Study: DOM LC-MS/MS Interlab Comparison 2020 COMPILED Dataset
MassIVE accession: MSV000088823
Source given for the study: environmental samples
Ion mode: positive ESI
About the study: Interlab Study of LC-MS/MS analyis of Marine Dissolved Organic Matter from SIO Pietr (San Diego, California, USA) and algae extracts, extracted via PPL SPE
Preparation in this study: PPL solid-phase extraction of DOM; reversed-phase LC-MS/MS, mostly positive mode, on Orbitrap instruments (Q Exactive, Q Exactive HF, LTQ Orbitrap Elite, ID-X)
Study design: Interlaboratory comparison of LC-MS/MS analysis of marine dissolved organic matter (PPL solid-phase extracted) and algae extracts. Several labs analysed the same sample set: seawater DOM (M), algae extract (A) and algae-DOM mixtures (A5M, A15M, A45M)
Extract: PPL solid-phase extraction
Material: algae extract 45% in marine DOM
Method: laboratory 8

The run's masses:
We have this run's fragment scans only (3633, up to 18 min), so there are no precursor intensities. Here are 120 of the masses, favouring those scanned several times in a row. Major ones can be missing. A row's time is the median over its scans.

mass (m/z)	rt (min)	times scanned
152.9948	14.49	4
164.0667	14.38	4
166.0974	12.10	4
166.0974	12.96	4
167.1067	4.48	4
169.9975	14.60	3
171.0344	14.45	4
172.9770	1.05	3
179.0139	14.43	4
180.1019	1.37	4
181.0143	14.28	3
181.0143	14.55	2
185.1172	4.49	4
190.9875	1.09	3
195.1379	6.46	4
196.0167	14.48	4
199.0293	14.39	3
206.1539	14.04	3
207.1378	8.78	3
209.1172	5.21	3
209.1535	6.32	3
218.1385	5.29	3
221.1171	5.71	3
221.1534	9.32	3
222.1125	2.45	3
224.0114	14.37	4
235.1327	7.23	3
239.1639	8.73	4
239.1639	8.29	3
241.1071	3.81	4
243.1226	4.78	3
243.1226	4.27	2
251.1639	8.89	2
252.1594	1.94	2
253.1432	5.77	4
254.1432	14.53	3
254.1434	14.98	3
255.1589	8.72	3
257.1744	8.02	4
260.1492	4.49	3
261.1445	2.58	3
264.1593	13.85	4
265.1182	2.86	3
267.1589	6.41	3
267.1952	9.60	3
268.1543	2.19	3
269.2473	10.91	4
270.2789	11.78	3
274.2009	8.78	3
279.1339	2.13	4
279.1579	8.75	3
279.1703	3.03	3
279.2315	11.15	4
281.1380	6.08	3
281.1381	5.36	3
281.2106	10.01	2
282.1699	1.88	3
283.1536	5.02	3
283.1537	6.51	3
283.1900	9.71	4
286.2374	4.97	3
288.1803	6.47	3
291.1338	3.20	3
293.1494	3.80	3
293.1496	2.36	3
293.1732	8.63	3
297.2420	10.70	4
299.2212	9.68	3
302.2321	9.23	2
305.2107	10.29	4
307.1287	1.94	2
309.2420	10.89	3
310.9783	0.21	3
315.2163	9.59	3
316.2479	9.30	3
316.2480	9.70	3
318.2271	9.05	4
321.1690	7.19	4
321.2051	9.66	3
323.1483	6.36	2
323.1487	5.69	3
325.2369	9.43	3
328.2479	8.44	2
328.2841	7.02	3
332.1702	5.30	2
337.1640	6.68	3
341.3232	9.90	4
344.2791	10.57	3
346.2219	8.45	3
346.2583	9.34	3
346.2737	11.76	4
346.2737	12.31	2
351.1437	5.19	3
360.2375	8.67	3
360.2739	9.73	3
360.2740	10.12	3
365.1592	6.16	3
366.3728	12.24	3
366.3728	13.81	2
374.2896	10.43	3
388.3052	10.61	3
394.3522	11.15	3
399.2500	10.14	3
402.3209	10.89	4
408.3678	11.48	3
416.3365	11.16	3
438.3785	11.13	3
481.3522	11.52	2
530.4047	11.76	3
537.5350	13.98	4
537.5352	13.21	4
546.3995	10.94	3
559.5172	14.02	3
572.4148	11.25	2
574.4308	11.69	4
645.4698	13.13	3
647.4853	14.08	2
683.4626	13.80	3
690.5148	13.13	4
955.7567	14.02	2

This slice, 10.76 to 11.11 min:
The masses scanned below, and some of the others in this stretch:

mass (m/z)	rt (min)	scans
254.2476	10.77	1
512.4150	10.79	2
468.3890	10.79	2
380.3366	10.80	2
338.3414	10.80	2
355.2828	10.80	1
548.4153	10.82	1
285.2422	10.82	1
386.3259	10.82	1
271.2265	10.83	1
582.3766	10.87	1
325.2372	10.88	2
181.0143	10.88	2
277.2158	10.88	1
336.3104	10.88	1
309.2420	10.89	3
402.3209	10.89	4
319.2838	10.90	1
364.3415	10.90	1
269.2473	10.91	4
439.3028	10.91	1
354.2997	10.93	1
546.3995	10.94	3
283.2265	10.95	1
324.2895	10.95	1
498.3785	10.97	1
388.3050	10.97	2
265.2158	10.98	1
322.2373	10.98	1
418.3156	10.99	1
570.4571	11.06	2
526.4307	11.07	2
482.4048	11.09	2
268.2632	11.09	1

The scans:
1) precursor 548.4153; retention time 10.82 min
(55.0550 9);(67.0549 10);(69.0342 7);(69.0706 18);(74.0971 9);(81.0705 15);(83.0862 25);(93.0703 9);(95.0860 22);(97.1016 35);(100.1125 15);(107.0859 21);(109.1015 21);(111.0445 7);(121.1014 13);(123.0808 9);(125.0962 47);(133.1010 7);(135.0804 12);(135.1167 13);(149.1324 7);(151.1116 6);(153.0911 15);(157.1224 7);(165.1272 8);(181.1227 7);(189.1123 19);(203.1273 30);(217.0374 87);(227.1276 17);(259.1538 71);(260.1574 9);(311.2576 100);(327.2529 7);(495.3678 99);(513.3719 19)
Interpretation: C29H58NO8+; most likely C29H54O8 as [M+NH4]+. No structure assigned.
Annotated peaks: 495.3678: C29H51O6+ (loss of 2 H2O + NH3); 327.2529: C19H35O4+; 311.2576: C19H35O3+; 259.1538: C13H23O5+; 227.1276: C12H19O4+; 203.1273: C10H19O4+; 189.1123: C9H17O4+; 181.1227: C11H17O2+; 165.1272: C11H17O+; 157.1224: C9H17O2+; 153.0911: C9H13O2+; 151.1116: C10H15O+; 149.1324: C11H17+; 135.1167: C10H15+; 135.0804: C9H11O+; 133.1010: C10H13+; 125.0962: C8H13O+; 123.0808: C8H11O+; 121.1014: C9H13+; 111.0445: C6H7O2+; 109.1015: C8H13+; 107.0859: C8H11+; 97.1016: C7H13+; 95.0860: C7H11+; 93.0703: C7H9+; 83.0862: C6H11+; 81.0705: C6H9+; 69.0706: C5H9+; 69.0342: C4H5O+; 67.0549: C5H7+; 55.0550: C4H7+

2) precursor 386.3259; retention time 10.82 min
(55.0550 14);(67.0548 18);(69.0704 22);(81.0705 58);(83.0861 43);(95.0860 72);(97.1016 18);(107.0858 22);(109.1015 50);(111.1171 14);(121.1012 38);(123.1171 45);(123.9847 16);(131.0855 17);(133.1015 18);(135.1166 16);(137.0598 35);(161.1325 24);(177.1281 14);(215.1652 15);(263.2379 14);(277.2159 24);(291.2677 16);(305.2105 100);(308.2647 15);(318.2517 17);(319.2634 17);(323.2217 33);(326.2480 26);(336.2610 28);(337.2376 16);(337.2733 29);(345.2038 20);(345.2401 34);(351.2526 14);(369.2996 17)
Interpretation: Tentative composition C22H44NO4+.
Annotated peaks: 369.2996: C22H41O4+ (loss of NH3); 337.2733: C21H37O3+; 319.2634: C21H35O2+; 291.2677: C20H35O+; 215.1652: C12H23O3+ (loss of C10H21NO); 177.1281: C12H17O+; 161.1325: C12H17+; 137.0598: C8H9O2+; 135.1166: C10H15+; 133.1015: C10H13+; 131.0855: C10H11+; 123.1171: C9H15+; 121.1012: C9H13+; 111.1171: C8H15+; 109.1015: C8H13+; 107.0858: C8H11+; 97.1016: C7H13+; 95.0860: C7H11+; 83.0861: C6H11+; 81.0705: C6H9+; 69.0704: C5H9+; 67.0548: C5H7+; 55.0550: C4H7+

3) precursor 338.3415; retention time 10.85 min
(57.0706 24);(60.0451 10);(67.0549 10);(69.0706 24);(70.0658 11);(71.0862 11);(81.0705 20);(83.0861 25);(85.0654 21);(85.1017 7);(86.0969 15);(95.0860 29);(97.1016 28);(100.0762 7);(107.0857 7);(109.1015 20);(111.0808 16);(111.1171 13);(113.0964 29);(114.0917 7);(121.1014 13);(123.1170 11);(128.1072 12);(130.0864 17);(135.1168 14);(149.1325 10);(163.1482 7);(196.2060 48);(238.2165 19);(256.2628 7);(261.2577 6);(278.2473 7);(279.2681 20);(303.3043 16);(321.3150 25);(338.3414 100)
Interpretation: C22H44NO+; most likely C22H43NO as [M+H]+. No structure assigned.
Annotated peaks: 338.3414: C22H44NO+ precursor; 321.3150: C22H41O+ (loss of NH3); 303.3043: C22H39+ (loss of H2O + NH3); 279.2681: C19H35O+ (loss of C3H9N); 261.2577: C19H33+; 238.2165: C15H28NO+ (loss of C7H16); 196.2060: C13H26N+ (loss of C9H18O); 163.1482: C12H19+; 149.1325: C11H17+; 135.1168: C10H15+; 128.1072: C7H14NO+; 123.1170: C9H15+; 121.1014: C9H13+; 114.0917: C6H12NO+; 113.0964: C7H13O+; 111.1171: C8H15+; 111.0808: C7H11O+; 109.1015: C8H13+; 107.0857: C8H11+; 100.0762: C5H10NO+; 97.1016: C7H13+; 95.0860: C7H11+; 86.0969: C5H12N+; 85.1017: C6H13+; 85.0654: C5H9O+; 83.0861: C6H11+; 81.0705: C6H9+; 71.0862: C5H11+; 70.0658: C4H8N+; 69.0706: C5H9+; 67.0549: C5H7+; 60.0451: C2H6NO+; 57.0706: C4H9+

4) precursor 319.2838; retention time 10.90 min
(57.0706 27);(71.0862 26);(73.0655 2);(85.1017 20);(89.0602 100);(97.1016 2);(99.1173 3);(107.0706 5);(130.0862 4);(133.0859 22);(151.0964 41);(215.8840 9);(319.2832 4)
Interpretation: [M+H]+ of Triethylene Glycol Monododecyl Ether (C18H38O4); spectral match. CCCCCCCCCCCCOCCOCCOCCO The spectrum does not place double bonds or branches.
Annotated peaks: 319.2832: C18H39O4+ precursor; 151.0964: C6H15O4+ (loss of C12H24); 107.0706: C4H11O3+; 99.1173: C7H15+; 97.1016: C7H13+; 85.1017: C6H13+; 73.0655: C4H9O+; 71.0862: C5H11+; 57.0706: C4H9+

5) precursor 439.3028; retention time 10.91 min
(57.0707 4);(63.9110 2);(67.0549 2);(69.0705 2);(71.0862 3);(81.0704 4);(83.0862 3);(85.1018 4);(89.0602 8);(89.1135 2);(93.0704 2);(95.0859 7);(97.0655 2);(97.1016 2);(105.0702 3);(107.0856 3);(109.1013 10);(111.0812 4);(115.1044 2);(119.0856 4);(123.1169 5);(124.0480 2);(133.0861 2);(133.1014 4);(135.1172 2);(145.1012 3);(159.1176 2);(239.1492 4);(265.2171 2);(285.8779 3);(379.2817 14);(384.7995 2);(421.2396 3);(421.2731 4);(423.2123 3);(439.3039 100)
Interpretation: Tentative composition C25H43O6+. This scan alone may not settle the call.
Annotated peaks: 439.3039: C25H43O6+ precursor; 265.2171: C17H29O2+ (loss of C8H14O4); 239.1492: C10H23O6+; 159.1176: C12H15+; 145.1012: C11H13+; 135.1172: C10H15+; 133.1014: C10H13+; 123.1169: C9H15+; 119.0856: C9H11+; 111.0812: C7H11O+; 109.1013: C8H13+; 107.0856: C8H11+; 105.0702: C8H9+; 97.1016: C7H13+; 97.0655: C6H9O+; 95.0859: C7H11+; 93.0704: C7H9+; 85.1018: C6H13+; 83.0862: C6H11+; 81.0704: C6H9+; 71.0862: C5H11+; 69.0705: C5H9+; 67.0549: C5H7+; 57.0707: C4H9+

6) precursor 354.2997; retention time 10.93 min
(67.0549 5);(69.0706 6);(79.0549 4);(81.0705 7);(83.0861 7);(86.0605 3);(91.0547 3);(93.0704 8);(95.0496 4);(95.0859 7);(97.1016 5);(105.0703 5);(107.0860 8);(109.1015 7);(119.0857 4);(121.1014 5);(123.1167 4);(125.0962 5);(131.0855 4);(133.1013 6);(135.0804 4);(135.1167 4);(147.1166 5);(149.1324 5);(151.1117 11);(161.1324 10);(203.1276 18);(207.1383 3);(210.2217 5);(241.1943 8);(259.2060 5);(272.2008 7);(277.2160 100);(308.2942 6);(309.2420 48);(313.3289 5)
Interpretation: Tentatively the lipid FA 21:3;O (C21H36O3, [M+NH4]+).
Annotated peaks: 309.2420: C19H33O3+ (loss of C2H7N); 308.2942: C20H38NO+ (loss of CH2O2); 277.2160: C18H29O2+; 259.2060: C18H27O+; 210.2217: C14H28N+ (loss of C7H12O3); 161.1324: C12H17+; 151.1117: C10H15O+; 149.1324: C11H17+; 147.1166: C11H15+; 135.1167: C10H15+; 133.1013: C10H13+; 125.0962: C8H13O+; 121.1014: C9H13+; 109.1015: C8H13+; 107.0860: C8H11+; 105.0703: C8H9+; 97.1016: C7H13+; 95.0859: C7H11+; 95.0496: C6H7O+; 93.0704: C7H9+; 83.0861: C6H11+; 81.0705: C6H9+; 69.0706: C5H9+; 67.0549: C5H7+

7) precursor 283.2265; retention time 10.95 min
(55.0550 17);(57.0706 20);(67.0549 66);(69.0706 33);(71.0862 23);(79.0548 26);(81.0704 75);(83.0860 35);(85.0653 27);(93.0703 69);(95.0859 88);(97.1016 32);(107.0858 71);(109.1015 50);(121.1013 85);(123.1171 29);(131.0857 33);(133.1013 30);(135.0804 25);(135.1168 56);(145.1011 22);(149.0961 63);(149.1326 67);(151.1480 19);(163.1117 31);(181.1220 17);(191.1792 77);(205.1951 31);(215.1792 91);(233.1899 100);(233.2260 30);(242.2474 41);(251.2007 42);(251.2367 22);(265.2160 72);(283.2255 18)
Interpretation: Composition C17H31O3+; not identified further.
Annotated peaks: 283.2255: C17H31O3+ precursor; 265.2160: C17H29O2+ (loss of H2O); 251.2007: C16H27O2+ (loss of CH4O); 233.1899: C16H25O+; 215.1792: C16H23+; 205.1951: C15H25+ (loss of C2H6O3); 191.1792: C14H23+ (loss of C3H8O3); 181.1220: C11H17O2+ (loss of C6H14O); 151.1480: C11H19+ (loss of C6H12O3); 149.1326: C11H17+ (loss of C6H14O3); 149.0961: C10H13O+; 145.1011: C11H13+; 135.1168: C10H15+ (loss of C7H16O3); 135.0804: C9H11O+; 133.1013: C10H13+; 131.0857: C10H11+; 123.1171: C9H15+ (loss of C8H16O3); 121.1013: C9H13+ (loss of C8H18O3); 109.1015: C8H13+ (loss of C9H18O3); 107.0858: C8H11+ (loss of C9H20O3); 97.1016: C7H13+ (loss of C10H18O3); 95.0859: C7H11+ (loss of C10H20O3); 93.0703: C7H9+ (loss of C10H22O3); 85.0653: C5H9O+ (loss of C12H22O2); 83.0860: C6H11+; 81.0704: C6H9+; 79.0548: C6H7+; 71.0862: C5H11+; 69.0706: C5H9+; 67.0549: C5H7+; 57.0706: C4H9+; 55.0550: C4H7+

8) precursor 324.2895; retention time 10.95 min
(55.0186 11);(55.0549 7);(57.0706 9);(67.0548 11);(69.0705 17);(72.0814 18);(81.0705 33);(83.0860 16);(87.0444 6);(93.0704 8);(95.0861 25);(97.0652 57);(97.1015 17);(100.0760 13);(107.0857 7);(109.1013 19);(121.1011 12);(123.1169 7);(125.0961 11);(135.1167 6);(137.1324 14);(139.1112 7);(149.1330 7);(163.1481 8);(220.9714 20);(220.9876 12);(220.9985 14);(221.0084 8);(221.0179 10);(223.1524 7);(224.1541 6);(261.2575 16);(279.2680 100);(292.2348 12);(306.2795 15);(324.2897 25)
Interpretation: Composition C20H38NO2+; not identified further.
Annotated peaks: 324.2897: C20H38NO2+ precursor; 306.2795: C20H36NO+ (loss of H2O); 279.2680: C19H35O+ (loss of CH3NO); 261.2575: C19H33+ (loss of CH5NO2); 163.1481: C12H19+ (loss of C8H19NO2); 149.1330: C11H17+ (loss of C9H21NO2); 139.1112: C9H15O+ (loss of C11H23NO); 137.1324: C10H17+ (loss of C10H21NO2); 135.1167: C10H15+ (loss of C10H23NO2); 125.0961: C8H13O+ (loss of C12H25NO); 123.1169: C9H15+; 121.1011: C9H13+; 109.1013: C8H13+; 107.0857: C8H11+; 100.0760: C5H10NO+; 97.1015: C7H13+; 97.0652: C6H9O+; 95.0861: C7H11+; 93.0704: C7H9+; 87.0444: C4H7O2+; 83.0860: C6H11+; 81.0705: C6H9+; 72.0814: C4H10N+; 69.0705: C5H9+; 67.0548: C5H7+; 57.0706: C4H9+; 55.0549: C4H7+; 55.0186: C3H3O+

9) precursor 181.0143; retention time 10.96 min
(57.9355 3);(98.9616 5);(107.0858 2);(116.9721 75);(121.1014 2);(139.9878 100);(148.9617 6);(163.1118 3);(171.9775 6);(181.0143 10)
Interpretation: Likely inorganic or metal-containing ion.

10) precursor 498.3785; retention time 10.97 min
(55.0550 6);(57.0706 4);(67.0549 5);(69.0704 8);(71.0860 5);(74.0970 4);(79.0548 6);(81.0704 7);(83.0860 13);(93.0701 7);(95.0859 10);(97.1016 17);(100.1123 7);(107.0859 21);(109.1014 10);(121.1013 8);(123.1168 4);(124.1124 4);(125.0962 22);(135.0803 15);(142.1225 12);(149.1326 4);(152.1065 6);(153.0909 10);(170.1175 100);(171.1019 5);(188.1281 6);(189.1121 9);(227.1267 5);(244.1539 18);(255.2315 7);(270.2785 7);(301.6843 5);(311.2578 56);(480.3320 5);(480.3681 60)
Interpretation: C28H52NO6+; most likely C28H51NO6 as [M+H]+. No structure assigned. Class: Glycerolipids.
Annotated peaks: 480.3681: C28H50NO5+ (loss of H2O); 311.2578: C19H35O3+ (loss of C9H17NO3); 255.2315: C16H31O2+; 244.1539: C12H22NO4+; 189.1121: C9H17O4+; 188.1281: C9H18NO3+; 171.1019: C9H15O3+; 170.1175: C9H16NO2+; 153.0909: C9H13O2+; 152.1065: C9H14NO+; 142.1225: C8H16NO+; 135.0803: C9H11O+; 125.0962: C8H13O+; 124.1124: C8H14N+; 121.1013: C9H13+; 109.1014: C8H13+; 107.0859: C8H11+; 100.1123: C6H14N+; 97.1016: C7H13+; 95.0859: C7H11+; 93.0701: C7H9+; 83.0860: C6H11+; 81.0704: C6H9+; 79.0548: C6H7+; 71.0860: C5H11+; 69.0704: C5H9+; 67.0549: C5H7+; 55.0550: C4H7+
Structure candidates for C28H51NO6 [M+H]+, most likely first: CCCCCCC=CCCCCCCCC(=O)OC(CO)COC(=O)CCCCCCCC(N)=O (in silico): 9%; CCCCCCC=CCCCCCCCC(=O)OCC(O)COC(=O)CCCCCCCC(N)=O (in silico): 4%; none of these: 87%

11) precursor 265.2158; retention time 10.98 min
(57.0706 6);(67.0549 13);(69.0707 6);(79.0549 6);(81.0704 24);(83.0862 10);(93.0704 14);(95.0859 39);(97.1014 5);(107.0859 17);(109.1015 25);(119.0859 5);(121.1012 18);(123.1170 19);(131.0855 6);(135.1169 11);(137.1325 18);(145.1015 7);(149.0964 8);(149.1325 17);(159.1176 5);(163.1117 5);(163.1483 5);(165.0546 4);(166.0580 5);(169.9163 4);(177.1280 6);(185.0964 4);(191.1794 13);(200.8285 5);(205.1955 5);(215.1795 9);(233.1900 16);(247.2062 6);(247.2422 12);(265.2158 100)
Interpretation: Composition C17H29O2+; not identified further. Class: Fatty Acyls.
Annotated peaks: 265.2158: C17H29O2+ precursor; 247.2062: C17H27O+ (loss of H2O); 233.1900: C16H25O+ (loss of CH4O); 215.1795: C16H23+; 205.1955: C15H25+ (loss of C2H4O2); 191.1794: C14H23+ (loss of C3H6O2); 177.1280: C12H17O+ (loss of C5H12O); 163.1483: C12H19+ (loss of C5H10O2); 163.1117: C11H15O+ (loss of C6H14O); 149.1325: C11H17+ (loss of C6H12O2); 149.0964: C10H13O+ (loss of C7H16O); 145.1015: C11H13+; 137.1325: C10H17+ (loss of C7H12O2); 135.1169: C10H15+ (loss of C7H14O2); 131.0855: C10H11+; 123.1170: C9H15+ (loss of C8H14O2); 121.1012: C9H13+ (loss of C8H16O2); 119.0859: C9H11+ (loss of C8H18O2); 109.1015: C8H13+ (loss of C9H16O2); 107.0859: C8H11+ (loss of C9H18O2); 97.1014: C7H13+ (loss of C10H16O2); 95.0859: C7H11+ (loss of C10H18O2); 93.0704: C7H9+ (loss of C10H20O2); 83.0862: C6H11+ (loss of C11H18O2); 81.0704: C6H9+ (loss of C11H20O2); 79.0549: C6H7+ (loss of C11H22O2); 69.0707: C5H9+ (loss of C12H20O2); 67.0549: C5H7+ (loss of C12H22O2); 57.0706: C4H9+

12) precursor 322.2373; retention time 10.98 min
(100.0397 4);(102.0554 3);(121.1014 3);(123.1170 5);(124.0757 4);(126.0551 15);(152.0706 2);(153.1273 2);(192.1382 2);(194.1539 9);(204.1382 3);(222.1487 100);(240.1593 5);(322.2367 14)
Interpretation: C19H32NO3+; most likely C19H31NO3 as [M+H]+. No structure assigned.
Annotated peaks: 322.2367: C19H32NO3+ precursor; 240.1593: C13H22NO3+ (loss of C6H10); 222.1487: C13H20NO2+ (loss of C6H12O); 194.1539: C12H20NO+ (loss of C7H12O2); 126.0551: C6H8NO2+ (loss of C13H24O); 124.0757: C7H10NO+ (loss of C12H22O2); 123.1170: C9H15+ (loss of C10H17NO3); 100.0397: C4H6NO2+

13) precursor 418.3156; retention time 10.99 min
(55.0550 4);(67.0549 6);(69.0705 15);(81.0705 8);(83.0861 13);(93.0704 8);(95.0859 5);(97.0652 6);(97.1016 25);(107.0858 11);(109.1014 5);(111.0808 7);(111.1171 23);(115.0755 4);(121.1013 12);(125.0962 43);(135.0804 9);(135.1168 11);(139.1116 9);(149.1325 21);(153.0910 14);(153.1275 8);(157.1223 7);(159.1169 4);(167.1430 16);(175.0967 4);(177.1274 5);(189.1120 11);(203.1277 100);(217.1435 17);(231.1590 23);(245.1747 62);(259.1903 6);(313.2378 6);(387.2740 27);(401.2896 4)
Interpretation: Composition C22H44NO6+; not identified further.
Annotated peaks: 401.2896: C22H41O6+ (loss of NH3); 387.2740: C21H39O6+ (loss of CH5N); 313.2378: C18H33O4+ (loss of C4H11NO2); 259.1903: C14H27O4+ (loss of C8H17NO2); 245.1747: C13H25O4+ (loss of C9H19NO2); 231.1590: C12H23O4+ (loss of C10H21NO2); 217.1435: C11H21O4+; 203.1277: C10H19O4+; 189.1120: C9H17O4+; 177.1274: C12H17O+; 175.0967: C8H15O4+; 167.1430: C11H19O+; 159.1169: C12H15+; 157.1223: C9H17O2+; 153.1275: C10H17O+; 153.0910: C9H13O2+; 149.1325: C11H17+; 139.1116: C9H15O+; 135.1168: C10H15+; 135.0804: C9H11O+; 125.0962: C8H13O+; 121.1013: C9H13+; 115.0755: C6H11O2+; 111.1171: C8H15+; 111.0808: C7H11O+; 109.1014: C8H13+; 107.0858: C8H11+; 97.1016: C7H13+; 97.0652: C6H9O+; 95.0859: C7H11+; 93.0704: C7H9+; 83.0861: C6H11+; 81.0705: C6H9+; 69.0705: C5H9+; 67.0549: C5H7+; 55.0550: C4H7+

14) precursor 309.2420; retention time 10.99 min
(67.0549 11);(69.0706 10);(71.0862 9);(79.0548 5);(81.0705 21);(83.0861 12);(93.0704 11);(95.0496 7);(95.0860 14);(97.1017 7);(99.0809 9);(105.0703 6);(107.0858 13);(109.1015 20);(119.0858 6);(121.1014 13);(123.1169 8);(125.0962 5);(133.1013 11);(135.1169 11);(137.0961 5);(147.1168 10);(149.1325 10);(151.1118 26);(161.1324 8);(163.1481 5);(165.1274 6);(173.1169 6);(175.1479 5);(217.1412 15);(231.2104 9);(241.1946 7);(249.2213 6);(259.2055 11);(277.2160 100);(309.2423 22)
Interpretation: Composition C19H33O3+; not identified further.
Annotated peaks: 309.2423: C19H33O3+ precursor; 277.2160: C18H29O2+ (loss of CH4O); 259.2055: C18H27O+; 249.2213: C17H29O+ (loss of C2H4O2); 241.1946: C18H25+; 231.2104: C17H27+ (loss of C2H6O3); 175.1479: C13H19+ (loss of C6H14O3); 173.1169: C9H17O3+ (loss of C10H16); 165.1274: C11H17O+ (loss of C8H16O2); 163.1481: C12H19+ (loss of C7H14O3); 161.1324: C12H17+ (loss of C7H16O3); 151.1118: C10H15O+ (loss of C9H18O2); 149.1325: C11H17+ (loss of C8H16O3); 147.1168: C11H15+ (loss of C8H18O3); 137.0961: C9H13O+ (loss of C10H20O2); 135.1169: C10H15+ (loss of C9H18O3); 133.1013: C10H13+ (loss of C9H20O3); 125.0962: C8H13O+ (loss of C11H20O2); 123.1169: C9H15+ (loss of C10H18O3); 121.1014: C9H13+ (loss of C10H20O3); 119.0858: C9H11+ (loss of C10H22O3); 109.1015: C8H13+; 107.0858: C8H11+; 105.0703: C8H9+; 99.0809: C6H11O+; 97.1017: C7H13+; 95.0860: C7H11+; 95.0496: C6H7O+; 93.0704: C7H9+; 83.0861: C6H11+; 81.0705: C6H9+; 79.0548: C6H7+; 71.0862: C5H11+; 69.0706: C5H9+; 67.0549: C5H7+

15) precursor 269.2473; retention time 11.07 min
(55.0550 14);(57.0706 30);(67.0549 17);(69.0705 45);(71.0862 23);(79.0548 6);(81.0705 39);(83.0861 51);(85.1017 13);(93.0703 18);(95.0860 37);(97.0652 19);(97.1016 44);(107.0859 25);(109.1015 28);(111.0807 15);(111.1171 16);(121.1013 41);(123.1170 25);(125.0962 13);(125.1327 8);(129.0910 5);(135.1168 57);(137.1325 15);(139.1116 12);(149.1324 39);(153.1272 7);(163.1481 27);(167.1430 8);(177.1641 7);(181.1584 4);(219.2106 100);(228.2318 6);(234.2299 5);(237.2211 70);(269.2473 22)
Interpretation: Composition C17H33O2+; not identified further.
Annotated peaks: 269.2473: C17H33O2+ precursor; 237.2211: C16H29O+ (loss of CH4O); 219.2106: C16H27+; 167.1430: C11H19O+ (loss of C6H14O); 153.1272: C10H17O+ (loss of C7H16O); 139.1116: C9H15O+ (loss of C8H18O); 137.1325: C10H17+ (loss of C7H16O2); 135.1168: C10H15+; 129.0910: C7H13O2+ (loss of C10H20); 125.1327: C9H17+ (loss of C8H16O2); 125.0962: C8H13O+ (loss of C9H20O); 123.1170: C9H15+ (loss of C8H18O2); 121.1013: C9H13+; 111.1171: C8H15+ (loss of C9H18O2); 111.0807: C7H11O+ (loss of C10H22O); 109.1015: C8H13+ (loss of C9H20O2); 107.0859: C8H11+; 97.1016: C7H13+ (loss of C10H20O2); 97.0652: C6H9O+ (loss of C11H24O); 95.0860: C7H11+ (loss of C10H22O2); 93.0703: C7H9+; 85.1017: C6H13+ (loss of C11H20O2); 83.0861: C6H11+ (loss of C11H22O2); 81.0705: C6H9+ (loss of C11H24O2); 79.0548: C6H7+; 71.0862: C5H11+ (loss of C12H22O2); 69.0705: C5H9+; 67.0549: C5H7+; 57.0706: C4H9+; 55.0550: C4H7+
Structure candidates for C17H34O3 [M+H-H2O]+, most likely first: methyl 7-hydroxyhexadecanoate, CCCCCCCCCC(O)CCCCCC(=O)OC: 7%; methyl 10-hydroxyhexadecanoate, CCCCCCC(O)CCCCCCCCC(=O)OC: 7%; methyl 8-hydroxyhexadecanoate, CCCCCCCCC(O)CCCCCCC(=O)OC: 6%; methyl 6-hydroxyhexadecanoate, CCCCCCCCCCC(O)CCCCC(=O)OC: 5%; methyl 9-hydroxyhexadecanoate, CCCCCCCC(O)CCCCCCCC(=O)OC: 3%; none of these: 72%

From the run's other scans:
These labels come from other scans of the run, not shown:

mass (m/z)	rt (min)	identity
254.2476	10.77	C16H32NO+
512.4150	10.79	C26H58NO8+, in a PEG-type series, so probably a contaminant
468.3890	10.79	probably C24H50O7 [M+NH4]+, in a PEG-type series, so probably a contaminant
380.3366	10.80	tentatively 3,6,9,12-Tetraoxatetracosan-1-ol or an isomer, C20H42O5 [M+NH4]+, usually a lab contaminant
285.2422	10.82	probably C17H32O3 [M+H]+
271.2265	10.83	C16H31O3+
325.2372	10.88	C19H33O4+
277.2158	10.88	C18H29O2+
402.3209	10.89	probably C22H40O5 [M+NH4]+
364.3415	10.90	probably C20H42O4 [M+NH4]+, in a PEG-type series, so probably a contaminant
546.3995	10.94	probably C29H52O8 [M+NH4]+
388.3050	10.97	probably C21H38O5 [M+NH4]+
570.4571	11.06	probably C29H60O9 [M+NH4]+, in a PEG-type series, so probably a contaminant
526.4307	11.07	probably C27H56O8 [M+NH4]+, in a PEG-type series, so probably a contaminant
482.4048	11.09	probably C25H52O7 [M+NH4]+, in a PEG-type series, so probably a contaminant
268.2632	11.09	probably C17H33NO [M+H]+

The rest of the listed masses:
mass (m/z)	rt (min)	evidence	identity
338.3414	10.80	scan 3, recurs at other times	probably C22H43NO [M+H]+ (perhaps background, or a peak's tail)
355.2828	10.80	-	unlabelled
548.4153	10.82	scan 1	probably C29H54O8 [M+NH4]+
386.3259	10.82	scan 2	tentatively C22H44NO4+, in a PEG-type series, so probably a contaminant
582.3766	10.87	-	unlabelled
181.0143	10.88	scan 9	probably an inorganic or metal-containing ion
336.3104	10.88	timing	probably [M+NH4]+ of the molecule that gives 319.2838 (putatively Triethylene Glycol Monododecyl Ether or an isomer), usually a lab contaminant
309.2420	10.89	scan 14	C19H33O3+
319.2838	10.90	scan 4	putatively Triethylene Glycol Monododecyl Ether or an isomer, C18H38O4 [M+H]+, usually a lab contaminant
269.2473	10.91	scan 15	C17H33O2+
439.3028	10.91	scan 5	tentatively C25H43O6+
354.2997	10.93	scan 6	tentatively FA 21:3;O, C21H36O3 [M+NH4]+
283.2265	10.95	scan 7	C17H31O3+
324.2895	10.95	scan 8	C20H38NO2+
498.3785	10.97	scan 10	probably C28H51NO6 [M+H]+
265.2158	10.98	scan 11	C17H29O2+
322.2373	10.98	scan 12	probably C19H31NO3 [M+H]+
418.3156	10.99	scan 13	C22H44NO6+

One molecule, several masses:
- At 10.90 min, 2 masses probably come from one molecule, putatively Triethylene Glycol Monododecyl Ether or an isomer (C18H38O4), usually a lab contaminant: 319.2838 [M+H]+ and 336.3104 [M+NH4]+.